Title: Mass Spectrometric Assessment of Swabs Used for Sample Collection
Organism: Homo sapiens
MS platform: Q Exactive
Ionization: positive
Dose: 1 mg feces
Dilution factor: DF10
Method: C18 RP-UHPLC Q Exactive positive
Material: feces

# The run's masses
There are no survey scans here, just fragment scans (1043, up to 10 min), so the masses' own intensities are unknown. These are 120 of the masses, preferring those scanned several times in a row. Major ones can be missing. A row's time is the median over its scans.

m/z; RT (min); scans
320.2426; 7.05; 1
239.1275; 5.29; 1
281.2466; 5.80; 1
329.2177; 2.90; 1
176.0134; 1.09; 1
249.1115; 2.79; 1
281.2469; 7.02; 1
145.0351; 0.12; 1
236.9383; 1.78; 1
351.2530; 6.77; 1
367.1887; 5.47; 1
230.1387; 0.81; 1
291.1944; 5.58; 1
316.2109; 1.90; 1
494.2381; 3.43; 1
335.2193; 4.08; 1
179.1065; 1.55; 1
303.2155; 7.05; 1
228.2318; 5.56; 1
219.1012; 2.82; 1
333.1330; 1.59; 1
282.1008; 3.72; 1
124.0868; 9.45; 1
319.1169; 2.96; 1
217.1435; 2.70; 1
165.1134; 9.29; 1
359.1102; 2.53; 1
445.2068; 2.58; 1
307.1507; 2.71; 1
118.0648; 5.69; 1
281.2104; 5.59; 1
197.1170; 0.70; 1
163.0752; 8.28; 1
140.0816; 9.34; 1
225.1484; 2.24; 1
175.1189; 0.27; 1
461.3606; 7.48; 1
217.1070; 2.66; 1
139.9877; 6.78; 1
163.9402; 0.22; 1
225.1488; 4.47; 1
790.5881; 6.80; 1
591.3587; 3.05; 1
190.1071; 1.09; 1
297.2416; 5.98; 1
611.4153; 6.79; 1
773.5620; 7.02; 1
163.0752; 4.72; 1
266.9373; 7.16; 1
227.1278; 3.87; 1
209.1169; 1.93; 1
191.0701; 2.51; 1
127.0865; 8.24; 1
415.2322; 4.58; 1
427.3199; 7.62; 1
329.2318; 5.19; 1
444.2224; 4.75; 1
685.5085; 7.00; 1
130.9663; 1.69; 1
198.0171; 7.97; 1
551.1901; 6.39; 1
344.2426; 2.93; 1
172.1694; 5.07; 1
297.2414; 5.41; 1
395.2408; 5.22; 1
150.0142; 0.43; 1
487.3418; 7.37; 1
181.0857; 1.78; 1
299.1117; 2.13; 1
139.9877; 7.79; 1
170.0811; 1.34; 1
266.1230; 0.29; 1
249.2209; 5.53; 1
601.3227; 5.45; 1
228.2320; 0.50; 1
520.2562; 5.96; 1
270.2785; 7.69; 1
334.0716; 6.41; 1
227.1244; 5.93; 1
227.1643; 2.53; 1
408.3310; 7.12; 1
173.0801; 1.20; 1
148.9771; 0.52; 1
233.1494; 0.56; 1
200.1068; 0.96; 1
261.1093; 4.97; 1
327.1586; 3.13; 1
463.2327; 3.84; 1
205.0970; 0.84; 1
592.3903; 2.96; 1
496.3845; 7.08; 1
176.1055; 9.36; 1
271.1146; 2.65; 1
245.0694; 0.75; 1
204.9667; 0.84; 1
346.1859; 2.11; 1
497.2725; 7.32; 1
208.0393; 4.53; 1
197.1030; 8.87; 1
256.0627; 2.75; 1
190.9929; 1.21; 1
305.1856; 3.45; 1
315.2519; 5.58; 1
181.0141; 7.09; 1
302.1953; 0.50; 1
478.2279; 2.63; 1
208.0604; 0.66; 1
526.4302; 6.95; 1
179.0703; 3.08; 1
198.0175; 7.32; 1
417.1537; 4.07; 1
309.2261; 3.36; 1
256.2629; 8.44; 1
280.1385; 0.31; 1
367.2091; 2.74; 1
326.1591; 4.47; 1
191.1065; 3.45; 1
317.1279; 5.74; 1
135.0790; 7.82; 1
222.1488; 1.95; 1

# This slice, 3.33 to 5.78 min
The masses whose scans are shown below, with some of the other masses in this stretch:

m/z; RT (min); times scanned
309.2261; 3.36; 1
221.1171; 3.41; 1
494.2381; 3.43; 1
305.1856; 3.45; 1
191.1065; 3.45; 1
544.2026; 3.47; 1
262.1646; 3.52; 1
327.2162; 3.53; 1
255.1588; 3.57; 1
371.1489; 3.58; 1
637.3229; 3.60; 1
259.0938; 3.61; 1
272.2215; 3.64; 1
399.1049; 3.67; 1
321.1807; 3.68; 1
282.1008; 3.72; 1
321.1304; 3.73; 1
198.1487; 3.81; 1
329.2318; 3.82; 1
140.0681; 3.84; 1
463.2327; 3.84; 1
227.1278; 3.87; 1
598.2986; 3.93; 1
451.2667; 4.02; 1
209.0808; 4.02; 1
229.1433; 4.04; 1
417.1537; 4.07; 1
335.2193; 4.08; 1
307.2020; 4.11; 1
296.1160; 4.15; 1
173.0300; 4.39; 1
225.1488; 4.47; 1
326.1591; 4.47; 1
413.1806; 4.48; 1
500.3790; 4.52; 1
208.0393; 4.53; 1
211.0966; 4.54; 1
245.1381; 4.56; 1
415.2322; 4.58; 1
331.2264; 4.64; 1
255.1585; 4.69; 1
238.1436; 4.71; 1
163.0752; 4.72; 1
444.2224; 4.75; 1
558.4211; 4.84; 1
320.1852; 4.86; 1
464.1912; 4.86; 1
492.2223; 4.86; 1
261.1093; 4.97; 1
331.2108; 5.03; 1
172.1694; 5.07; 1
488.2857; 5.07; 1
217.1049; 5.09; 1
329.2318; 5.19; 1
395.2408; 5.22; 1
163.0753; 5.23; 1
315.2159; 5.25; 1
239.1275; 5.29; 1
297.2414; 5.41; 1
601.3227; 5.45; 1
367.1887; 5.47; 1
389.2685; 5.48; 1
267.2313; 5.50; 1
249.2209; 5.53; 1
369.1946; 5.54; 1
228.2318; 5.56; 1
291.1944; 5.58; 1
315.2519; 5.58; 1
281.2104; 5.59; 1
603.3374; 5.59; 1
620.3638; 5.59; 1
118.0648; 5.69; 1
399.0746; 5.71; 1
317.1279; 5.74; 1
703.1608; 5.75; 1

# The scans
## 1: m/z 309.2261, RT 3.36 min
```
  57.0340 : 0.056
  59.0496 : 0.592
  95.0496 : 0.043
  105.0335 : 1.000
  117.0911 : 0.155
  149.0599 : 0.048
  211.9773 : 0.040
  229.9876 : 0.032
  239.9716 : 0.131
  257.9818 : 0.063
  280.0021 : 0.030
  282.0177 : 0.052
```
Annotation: C15H33O6+; most likely C15H32O6 as [M+H]+. No structure assigned. Likely class: Organooxygen compounds.
Possible structures for C15H32O6 [M+H]+ (probability):
- PPG (5), CC(O)COC(C)COC(C)COC(C)COC(C)CO: 0.19
- OCCCOCCCOCCCOCCCOCCCO: 0.04
- CC(O)COCC(C)OC(C)COCC(C)OC(C)CO: 0.03
- 2-[2,3-bis(1-hydroxypropan-2-yloxy)hexoxy]propan-1-ol, CCCC(OC(C)CO)C(COC(C)CO)OC(C)CO: 0.03
- not listed: 0.71
Fragment ions:
- 117.0911 = C6H13O2+
- 105.0335 = C7H5O+
- 95.0496 = C6H7O+
- 59.0496 = C3H7O+
- 57.0340 = C3H5O+

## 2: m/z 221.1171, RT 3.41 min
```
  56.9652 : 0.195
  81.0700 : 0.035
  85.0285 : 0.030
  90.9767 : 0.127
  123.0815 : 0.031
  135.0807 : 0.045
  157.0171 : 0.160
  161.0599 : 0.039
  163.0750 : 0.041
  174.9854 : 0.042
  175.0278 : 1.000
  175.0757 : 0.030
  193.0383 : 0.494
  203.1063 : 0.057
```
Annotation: C13H17O3+; most likely C13H16O3 as [M+H]+. No structure assigned. Much of the strong signal is not assigned to this ion.

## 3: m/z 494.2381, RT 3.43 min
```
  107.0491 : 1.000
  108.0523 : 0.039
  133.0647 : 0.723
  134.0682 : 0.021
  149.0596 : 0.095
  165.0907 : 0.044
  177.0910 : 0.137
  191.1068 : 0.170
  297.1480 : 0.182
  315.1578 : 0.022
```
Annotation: [M+NH4]+, C25H32O9, O=C(CCc1ccc(O)cc1)CC(CCc1ccc(O)cc1)OC1OC(CO)C(O)C(O)C1O, 1,7-bis(4-hydroxyphenyl)-5-[(2R,3R,4S,5S,6R)-3,4,5-trihydroxy-6-(hydroxymethyl)oxan-2-yl]oxyheptan-3-one [level 2] Isomers are not excluded.
Fragment ions:
- 315.1578 = C19H23O4+
- 297.1480 = C19H21O3+
- 191.1068 = C12H15O2+
- 177.0910 = C11H13O2+
- 165.0907 = C10H13O2+
- 149.0596 = C9H9O2+
- 133.0647 = C9H9O+
- 107.0491 = C7H7O+

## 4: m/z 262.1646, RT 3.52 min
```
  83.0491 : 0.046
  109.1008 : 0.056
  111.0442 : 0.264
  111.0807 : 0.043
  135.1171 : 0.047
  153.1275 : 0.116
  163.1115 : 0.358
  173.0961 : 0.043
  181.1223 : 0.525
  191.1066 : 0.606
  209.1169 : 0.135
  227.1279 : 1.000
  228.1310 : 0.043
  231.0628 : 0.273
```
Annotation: C12H24NO5+; most likely C12H20O5 as [M+NH4]+. No structure assigned.
Fragment ions:
- 227.1279 = C12H19O4+
- 209.1169 = C12H17O3+
- 191.1066 = C12H15O2+
- 181.1223 = C11H17O2+
- 173.0961 = C12H13O+
- 163.1115 = C11H15O+
- 153.1275 = C10H17O+
- 135.1171 = C10H15+
- 111.0807 = C7H11O+
- 111.0442 = C6H7O2+
- 109.1008 = C8H13+
- 83.0491 = C5H7O+

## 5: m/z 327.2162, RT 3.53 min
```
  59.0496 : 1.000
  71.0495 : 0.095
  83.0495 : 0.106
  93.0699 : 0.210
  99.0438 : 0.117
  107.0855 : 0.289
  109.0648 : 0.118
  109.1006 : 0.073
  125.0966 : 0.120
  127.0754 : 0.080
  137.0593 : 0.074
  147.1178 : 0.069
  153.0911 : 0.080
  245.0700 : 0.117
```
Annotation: C18H31O5+; most likely C18H30O5 as [M+H]+. No structure assigned.
Fragment ions:
- 153.0911 = C9H13O2+
- 137.0593 = C8H9O2+
- 127.0754 = C7H11O2+
- 125.0966 = C8H13O+
- 109.1006 = C8H13+
- 109.0648 = C7H9O+
- 107.0855 = C8H11+
- 99.0438 = C5H7O2+
- 93.0699 = C7H9+
- 83.0495 = C5H7O+
- 71.0495 = C4H7O+
- 59.0496 = C3H7O+

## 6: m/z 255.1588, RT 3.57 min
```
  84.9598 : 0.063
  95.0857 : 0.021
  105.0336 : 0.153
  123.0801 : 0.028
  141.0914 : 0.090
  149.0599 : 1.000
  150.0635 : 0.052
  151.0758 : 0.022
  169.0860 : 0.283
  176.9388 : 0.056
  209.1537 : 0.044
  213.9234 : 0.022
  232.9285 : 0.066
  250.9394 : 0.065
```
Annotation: Tentative composition C14H23O4+. Much of the strong signal is not assigned to this ion.

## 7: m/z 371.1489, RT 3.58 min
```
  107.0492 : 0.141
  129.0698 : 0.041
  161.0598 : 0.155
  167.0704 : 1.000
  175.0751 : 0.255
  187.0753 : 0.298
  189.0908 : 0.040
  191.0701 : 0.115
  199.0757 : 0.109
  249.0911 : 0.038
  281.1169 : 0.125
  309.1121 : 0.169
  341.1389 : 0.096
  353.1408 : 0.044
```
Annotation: Tentative composition C21H23O6+.
Fragment ions:
- 341.1389 = C20H21O5+
- 309.1121 = C19H17O4+
- 281.1169 = C18H17O3+
- 199.0757 = C13H11O2+
- 191.0701 = C11H11O3+
- 189.0908 = C12H13O2+
- 187.0753 = C12H11O2+
- 175.0751 = C11H11O2+
- 167.0704 = C9H11O3+
- 161.0598 = C10H9O2+
- 129.0698 = C10H9+
- 107.0492 = C7H7O+

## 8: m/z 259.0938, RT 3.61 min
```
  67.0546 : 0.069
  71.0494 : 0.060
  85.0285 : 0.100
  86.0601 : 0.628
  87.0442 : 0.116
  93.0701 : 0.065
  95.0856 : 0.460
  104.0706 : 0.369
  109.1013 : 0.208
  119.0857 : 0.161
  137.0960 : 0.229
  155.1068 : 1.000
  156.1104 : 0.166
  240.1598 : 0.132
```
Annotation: Tentative composition C13H16NaO4+. This ion alone may not settle the call.
Fragment ions:
- 155.1068 = C9H15O2+
- 137.0960 = C9H13O+
- 119.0857 = C9H11+
- 109.1013 = C8H13+
- 95.0856 = C7H11+
- 93.0701 = C7H9+
- 87.0442 = C4H7O2+
- 85.0285 = C4H5O2+
- 71.0494 = C4H7O+
- 67.0546 = C5H7+

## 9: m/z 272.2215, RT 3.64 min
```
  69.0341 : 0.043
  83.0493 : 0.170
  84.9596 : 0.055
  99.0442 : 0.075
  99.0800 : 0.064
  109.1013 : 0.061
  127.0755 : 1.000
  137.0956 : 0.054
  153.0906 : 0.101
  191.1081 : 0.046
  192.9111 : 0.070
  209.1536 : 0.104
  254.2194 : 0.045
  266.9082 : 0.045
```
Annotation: Composition C15H30NO3+; not identified further.
Fragment ions:
- 209.1536 = C13H21O2+
- 137.0956 = C9H13O+
- 127.0755 = C7H11O2+
- 109.1013 = C8H13+
- 99.0800 = C6H11O+
- 99.0442 = C5H7O2+
- 83.0493 = C5H7O+
- 69.0341 = C4H5O+

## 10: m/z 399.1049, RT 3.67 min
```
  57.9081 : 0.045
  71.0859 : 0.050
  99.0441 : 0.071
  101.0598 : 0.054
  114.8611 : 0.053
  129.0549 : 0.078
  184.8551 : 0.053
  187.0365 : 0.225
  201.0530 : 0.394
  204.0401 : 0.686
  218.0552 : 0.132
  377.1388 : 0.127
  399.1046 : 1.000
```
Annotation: C19H20NaO8+; most likely C19H20O8 as [M+Na]+. No structure assigned.
Possible structures for C19H20O8 [M+Na]+ (probability):
- COc1cc(C(=O)COc2c(OC)cc(C=O)cc2OC)cc(OC)c1O (in silico): 0.07
- COc1cc(C(=O)C(CO)Oc2c(OC)cc(C=O)cc2OC)ccc1O (in silico): 0.06
- not listed: 0.87
Fragment ions:
- 399.1046 = C19H20NaO8+ precursor
- 218.0552 = C10H11NaO4+•
- 204.0401 = C9H9NaO4+•
- 201.0530 = C10H10NaO3+
- 187.0365 = C9H8NaO3+
- 129.0549 = C6H9O3+
- 101.0598 = C5H9O2+
- 99.0441 = C5H7O2+
- 71.0859 = C5H11+

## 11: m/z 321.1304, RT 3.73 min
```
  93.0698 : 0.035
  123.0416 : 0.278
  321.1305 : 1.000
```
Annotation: Composition C15H22NaO6+; not identified further. This ion alone may not settle the call.
Fragment ions:
- 321.1305 = C15H22NaO6+ precursor
- 123.0416 = C5H8NaO2+
- 93.0698 = C7H9+

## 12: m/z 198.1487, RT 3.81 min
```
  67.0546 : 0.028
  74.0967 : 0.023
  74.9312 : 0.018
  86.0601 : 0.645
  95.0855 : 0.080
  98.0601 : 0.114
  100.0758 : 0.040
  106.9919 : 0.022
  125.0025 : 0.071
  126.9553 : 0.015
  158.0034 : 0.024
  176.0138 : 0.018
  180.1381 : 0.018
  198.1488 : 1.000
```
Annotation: Composition C11H20NO2+; not identified further.
Fragment ions:
- 198.1488 = C11H20NO2+ precursor
- 100.0758 = C5H10NO+
- 98.0601 = C5H8NO+
- 95.0855 = C7H11+
- 86.0601 = C4H8NO+
- 67.0546 = C5H7+

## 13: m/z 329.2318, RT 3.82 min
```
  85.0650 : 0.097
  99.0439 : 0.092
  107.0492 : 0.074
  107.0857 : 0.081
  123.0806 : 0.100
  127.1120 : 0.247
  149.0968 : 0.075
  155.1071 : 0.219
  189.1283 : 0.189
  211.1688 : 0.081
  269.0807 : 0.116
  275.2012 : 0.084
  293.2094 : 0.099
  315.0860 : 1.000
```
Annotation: Tentative composition C18H33O5+. A better scan would help confirm this. Much of the strong signal is not assigned to this ion.

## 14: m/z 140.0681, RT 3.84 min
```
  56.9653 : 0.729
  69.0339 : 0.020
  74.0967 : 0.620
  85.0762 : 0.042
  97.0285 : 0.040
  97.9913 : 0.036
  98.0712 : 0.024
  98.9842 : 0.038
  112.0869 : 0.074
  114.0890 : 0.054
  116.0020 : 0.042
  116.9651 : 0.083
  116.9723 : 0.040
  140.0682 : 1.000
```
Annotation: No confident formula. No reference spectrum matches.

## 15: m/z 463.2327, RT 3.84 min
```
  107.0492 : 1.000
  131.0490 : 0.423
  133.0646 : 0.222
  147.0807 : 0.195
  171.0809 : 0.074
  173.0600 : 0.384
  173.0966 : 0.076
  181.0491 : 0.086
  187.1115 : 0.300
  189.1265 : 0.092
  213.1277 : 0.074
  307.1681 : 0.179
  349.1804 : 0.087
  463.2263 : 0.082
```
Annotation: Formula C25H34O8, ion [M+H]+. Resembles 2-[1,7-bis(4-hydroxyphenyl)heptan-3-yloxy]-6-(hydroxymethyl)oxane-3,4,5-triol (OCC1OC(OC(CCCCc2ccc(O)cc2)CCc2ccc(O)cc2)C(O)C(O)C1O) but not peak for peak; possibly an isomer. Class: Diarylheptanoids.
Fragment ions:
- 349.1804 = C23H25O3+
- 213.1277 = C15H17O+
- 189.1265 = C13H17O+
- 187.1115 = C13H15O+
- 173.0966 = C12H13O+
- 173.0600 = C11H9O2+
- 171.0809 = C12H11O+
- 147.0807 = C10H11O+
- 133.0646 = C9H9O+
- 131.0490 = C9H7O+
- 107.0492 = C7H7O+

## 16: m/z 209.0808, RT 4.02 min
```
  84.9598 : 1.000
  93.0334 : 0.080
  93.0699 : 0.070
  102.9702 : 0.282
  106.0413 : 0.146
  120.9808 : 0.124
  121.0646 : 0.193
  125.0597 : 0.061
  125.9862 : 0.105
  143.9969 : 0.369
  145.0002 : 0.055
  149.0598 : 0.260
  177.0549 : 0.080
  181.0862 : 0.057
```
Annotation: Composition C11H13O4+; not identified further. A better scan would help confirm this. Much of the strong signal is not assigned to this ion.

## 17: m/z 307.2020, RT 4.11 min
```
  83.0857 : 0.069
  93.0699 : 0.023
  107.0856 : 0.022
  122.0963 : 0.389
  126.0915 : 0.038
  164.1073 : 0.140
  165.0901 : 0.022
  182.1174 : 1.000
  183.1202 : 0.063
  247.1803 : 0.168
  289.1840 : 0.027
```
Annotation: Tentative composition C17H27N2O3+.
Fragment ions:
- 247.1803 = C15H23N2O+
- 182.1174 = C10H16NO2+
- 164.1073 = C10H14NO+
- 122.0963 = C8H12N+
- 83.0857 = C6H11+

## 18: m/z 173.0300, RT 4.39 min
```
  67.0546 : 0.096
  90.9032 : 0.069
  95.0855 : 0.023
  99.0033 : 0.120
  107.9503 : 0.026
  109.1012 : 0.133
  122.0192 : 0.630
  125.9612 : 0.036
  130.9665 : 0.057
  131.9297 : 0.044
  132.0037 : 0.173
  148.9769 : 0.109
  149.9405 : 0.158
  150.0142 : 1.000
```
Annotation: No confident formula. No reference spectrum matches.

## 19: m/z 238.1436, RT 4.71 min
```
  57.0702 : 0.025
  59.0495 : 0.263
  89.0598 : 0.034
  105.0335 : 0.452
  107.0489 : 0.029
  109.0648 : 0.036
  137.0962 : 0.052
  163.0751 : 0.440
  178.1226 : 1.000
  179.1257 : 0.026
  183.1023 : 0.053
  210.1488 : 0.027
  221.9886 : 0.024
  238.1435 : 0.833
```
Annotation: C13H20NO3+; most likely C13H19NO3 as [M+H]+. No structure assigned.
Fragment ions:
- 238.1435 = C13H20NO3+ precursor
- 183.1023 = C10H15O3+
- 178.1226 = C11H16NO+
- 163.0751 = C10H11O2+
- 137.0962 = C9H13O+
- 105.0335 = C7H5O+
- 59.0495 = C3H7O+

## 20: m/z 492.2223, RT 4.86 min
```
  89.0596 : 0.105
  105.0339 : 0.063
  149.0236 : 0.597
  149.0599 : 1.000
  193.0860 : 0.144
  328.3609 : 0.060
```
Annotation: C25H34NO9+; most likely C25H30O9 as [M+NH4]+. No structure assigned. A better scan would help confirm this.
Possible structures for C25H30O9 [M+NH4]+ (probability):
- O=C(OCCOCCOCCOCCOCCOC(=O)c1ccccc1)C(=O)c1ccccc1: 0.18
- not listed: 0.82
Fragment ions:
- 193.0860 = C11H13O3+
- 149.0599 = C9H9O2+
- 149.0236 = C8H5O3+
- 105.0339 = C7H5O+
- 89.0596 = C4H9O2+

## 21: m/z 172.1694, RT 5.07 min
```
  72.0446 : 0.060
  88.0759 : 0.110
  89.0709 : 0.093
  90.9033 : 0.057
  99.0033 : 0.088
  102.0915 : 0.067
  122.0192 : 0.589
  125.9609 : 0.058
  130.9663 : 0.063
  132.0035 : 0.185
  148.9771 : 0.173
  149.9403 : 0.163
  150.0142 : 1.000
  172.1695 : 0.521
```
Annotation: C10H22NO+; most likely C10H21NO as [M+H]+. No structure assigned. Much of the strong signal is not assigned to this ion.

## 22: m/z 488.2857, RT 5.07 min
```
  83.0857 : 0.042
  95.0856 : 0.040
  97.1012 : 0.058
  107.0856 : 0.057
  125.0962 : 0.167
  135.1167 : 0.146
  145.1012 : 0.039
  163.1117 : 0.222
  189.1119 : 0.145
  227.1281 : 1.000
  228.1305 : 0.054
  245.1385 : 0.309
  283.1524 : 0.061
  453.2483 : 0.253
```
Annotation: Tentative composition C24H42NO9+. This ion alone may not settle the call.
Fragment ions:
- 453.2483 = C24H37O8+
- 283.1524 = C15H23O5+
- 245.1385 = C12H21O5+
- 227.1281 = C12H19O4+
- 189.1119 = C9H17O4+
- 163.1117 = C11H15O+
- 135.1167 = C10H15+
- 125.0962 = C8H13O+
- 107.0856 = C8H11+
- 97.1012 = C7H13+
- 95.0856 = C7H11+
- 83.0857 = C6H11+

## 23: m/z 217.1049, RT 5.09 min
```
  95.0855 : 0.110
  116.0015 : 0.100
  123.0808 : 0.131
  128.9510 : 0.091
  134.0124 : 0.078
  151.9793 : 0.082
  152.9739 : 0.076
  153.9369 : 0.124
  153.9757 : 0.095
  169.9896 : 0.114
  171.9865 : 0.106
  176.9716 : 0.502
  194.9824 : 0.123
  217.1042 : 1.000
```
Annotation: Reads as inorganic or metal-containing ion.

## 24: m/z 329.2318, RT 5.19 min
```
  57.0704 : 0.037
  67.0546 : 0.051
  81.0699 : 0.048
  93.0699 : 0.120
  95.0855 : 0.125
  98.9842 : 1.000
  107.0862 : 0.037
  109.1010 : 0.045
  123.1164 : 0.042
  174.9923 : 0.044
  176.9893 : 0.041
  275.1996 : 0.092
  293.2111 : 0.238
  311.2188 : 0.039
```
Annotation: Tentative composition C18H33O5+. Much of the strong signal is not assigned to this ion.

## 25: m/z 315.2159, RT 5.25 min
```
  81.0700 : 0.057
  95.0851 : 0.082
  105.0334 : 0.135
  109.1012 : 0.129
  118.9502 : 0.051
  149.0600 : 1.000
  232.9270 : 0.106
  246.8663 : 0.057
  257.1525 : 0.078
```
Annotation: C17H31O5+; most likely C17H30O5 as [M+H]+. No structure assigned. A better scan would help confirm this.
Fragment ions:
- 149.0600 = C9H9O2+
- 109.1012 = C8H13+
- 105.0334 = C7H5O+
- 95.0851 = C7H11+
- 81.0700 = C6H9+

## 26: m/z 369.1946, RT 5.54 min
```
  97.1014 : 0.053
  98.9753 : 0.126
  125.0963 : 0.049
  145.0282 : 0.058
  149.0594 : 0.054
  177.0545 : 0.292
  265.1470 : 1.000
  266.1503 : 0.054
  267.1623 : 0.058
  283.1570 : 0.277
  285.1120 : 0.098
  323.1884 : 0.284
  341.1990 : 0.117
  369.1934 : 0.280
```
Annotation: Tentative composition C16H32O7P+. The selected precursor is its M+2 isotope peak.

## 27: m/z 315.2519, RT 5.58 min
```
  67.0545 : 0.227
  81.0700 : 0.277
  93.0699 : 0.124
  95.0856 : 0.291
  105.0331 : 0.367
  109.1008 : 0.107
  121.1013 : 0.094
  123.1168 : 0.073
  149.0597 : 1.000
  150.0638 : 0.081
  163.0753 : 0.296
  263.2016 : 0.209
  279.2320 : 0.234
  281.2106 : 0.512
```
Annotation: Tentative composition C18H35O4+.
Fragment ions:
- 281.2106 = C17H29O3+
- 279.2320 = C18H31O2+
- 263.2016 = C17H27O2+
- 123.1168 = C9H15+
- 121.1013 = C9H13+
- 109.1008 = C8H13+
- 105.0331 = C7H5O+
- 95.0856 = C7H11+
- 93.0699 = C7H9+
- 81.0700 = C6H9+
- 67.0545 = C5H7+

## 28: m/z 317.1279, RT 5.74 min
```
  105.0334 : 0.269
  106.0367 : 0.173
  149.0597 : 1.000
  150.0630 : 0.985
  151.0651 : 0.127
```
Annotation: Candidate ion formulas, none certain: C12H21N4O4S+ 0.14. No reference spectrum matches.

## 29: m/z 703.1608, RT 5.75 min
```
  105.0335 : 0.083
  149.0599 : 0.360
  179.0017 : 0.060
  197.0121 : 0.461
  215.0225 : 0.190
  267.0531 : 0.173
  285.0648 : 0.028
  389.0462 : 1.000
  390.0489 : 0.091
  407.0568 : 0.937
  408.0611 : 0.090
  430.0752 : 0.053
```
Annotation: Candidate ion formulas, none certain: C28H35N2O17S+ 0.10. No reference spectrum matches.

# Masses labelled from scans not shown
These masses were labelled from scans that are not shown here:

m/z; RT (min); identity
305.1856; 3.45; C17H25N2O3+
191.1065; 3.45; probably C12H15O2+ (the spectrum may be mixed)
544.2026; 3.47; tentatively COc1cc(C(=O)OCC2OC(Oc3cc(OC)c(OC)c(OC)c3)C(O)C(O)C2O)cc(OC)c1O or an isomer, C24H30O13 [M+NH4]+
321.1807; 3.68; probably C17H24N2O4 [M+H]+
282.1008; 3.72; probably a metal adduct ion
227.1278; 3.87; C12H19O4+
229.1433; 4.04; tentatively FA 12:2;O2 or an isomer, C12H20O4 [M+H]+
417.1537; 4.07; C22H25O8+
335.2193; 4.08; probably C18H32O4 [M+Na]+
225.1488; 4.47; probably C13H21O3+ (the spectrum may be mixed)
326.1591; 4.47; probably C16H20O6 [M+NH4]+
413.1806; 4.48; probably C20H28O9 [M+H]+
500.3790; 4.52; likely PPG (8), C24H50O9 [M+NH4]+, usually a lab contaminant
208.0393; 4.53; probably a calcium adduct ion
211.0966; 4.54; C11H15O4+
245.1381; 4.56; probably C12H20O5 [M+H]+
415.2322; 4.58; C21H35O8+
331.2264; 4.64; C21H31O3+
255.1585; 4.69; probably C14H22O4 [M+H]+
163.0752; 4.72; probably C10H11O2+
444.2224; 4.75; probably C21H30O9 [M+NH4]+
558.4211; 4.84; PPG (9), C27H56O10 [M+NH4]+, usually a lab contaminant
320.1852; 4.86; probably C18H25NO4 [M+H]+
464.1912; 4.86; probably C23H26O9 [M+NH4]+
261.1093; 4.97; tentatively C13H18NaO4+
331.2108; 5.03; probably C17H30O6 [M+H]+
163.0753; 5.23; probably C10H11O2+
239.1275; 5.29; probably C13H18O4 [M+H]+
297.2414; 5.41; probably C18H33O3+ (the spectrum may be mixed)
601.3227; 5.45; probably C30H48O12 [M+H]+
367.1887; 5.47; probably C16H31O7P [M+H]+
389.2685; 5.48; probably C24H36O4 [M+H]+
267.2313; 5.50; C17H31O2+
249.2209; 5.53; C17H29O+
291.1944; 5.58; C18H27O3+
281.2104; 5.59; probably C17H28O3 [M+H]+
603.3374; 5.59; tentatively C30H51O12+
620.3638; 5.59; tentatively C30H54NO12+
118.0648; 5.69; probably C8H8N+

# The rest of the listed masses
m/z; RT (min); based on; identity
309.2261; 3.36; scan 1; probably C15H32O6 [M+H]+
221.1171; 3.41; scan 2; probably C13H16O3 [M+H]+ (the spectrum may be mixed)
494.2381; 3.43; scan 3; putatively 1,7-bis(4-hydroxyphenyl)-5-[(2R,3R,4S,5S,6R)-3,4,5-trihydroxy-6-(hydroxymethyl)oxan-2-yl]oxyheptan-3-one or an isomer, C25H32O9 [M+NH4]+
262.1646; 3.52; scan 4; probably C12H20O5 [M+NH4]+
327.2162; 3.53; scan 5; probably C18H30O5 [M+H]+
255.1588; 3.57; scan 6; tentatively C14H23O4+ (the spectrum may be mixed)
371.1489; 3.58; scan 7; tentatively C21H23O6+
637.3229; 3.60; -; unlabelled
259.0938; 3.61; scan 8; tentatively C13H16NaO4+
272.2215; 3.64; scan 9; C15H30NO3+
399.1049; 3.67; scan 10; probably C19H20O8 [M+Na]+
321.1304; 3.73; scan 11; probably C15H22NaO6+
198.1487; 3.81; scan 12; C11H20NO2+
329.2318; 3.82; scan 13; tentatively C18H33O5+ (the spectrum may be mixed)
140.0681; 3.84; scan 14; unlabelled
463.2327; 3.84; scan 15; tentatively 2-[1,7-bis(4-hydroxyphenyl)heptan-3-yloxy]-6-(hydroxymethyl)oxane-3,4,5-triol or an isomer, C25H34O8 [M+H]+
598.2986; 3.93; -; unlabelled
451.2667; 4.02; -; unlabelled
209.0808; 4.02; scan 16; probably C11H13O4+ (the spectrum may be mixed)
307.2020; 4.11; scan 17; tentatively C17H27N2O3+
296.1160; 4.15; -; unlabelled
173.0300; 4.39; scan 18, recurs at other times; unlabelled (perhaps background, or a peak's tail)
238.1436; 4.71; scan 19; probably C13H19NO3 [M+H]+
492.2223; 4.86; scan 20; probably C25H30O9 [M+NH4]+
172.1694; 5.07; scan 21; probably C10H21NO [M+H]+ (the spectrum may be mixed)
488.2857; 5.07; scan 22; tentatively C24H42NO9+
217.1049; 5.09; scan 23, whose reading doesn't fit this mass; unlabelled
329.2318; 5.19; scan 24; tentatively C18H33O5+ (the spectrum may be mixed)
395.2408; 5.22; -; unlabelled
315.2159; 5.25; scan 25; probably C17H30O5 [M+H]+
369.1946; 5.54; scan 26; perhaps an isotope peak of C16H32O7P+
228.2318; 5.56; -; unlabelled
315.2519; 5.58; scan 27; tentatively C18H35O4+
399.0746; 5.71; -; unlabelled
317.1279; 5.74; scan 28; unlabelled
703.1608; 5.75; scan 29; unlabelled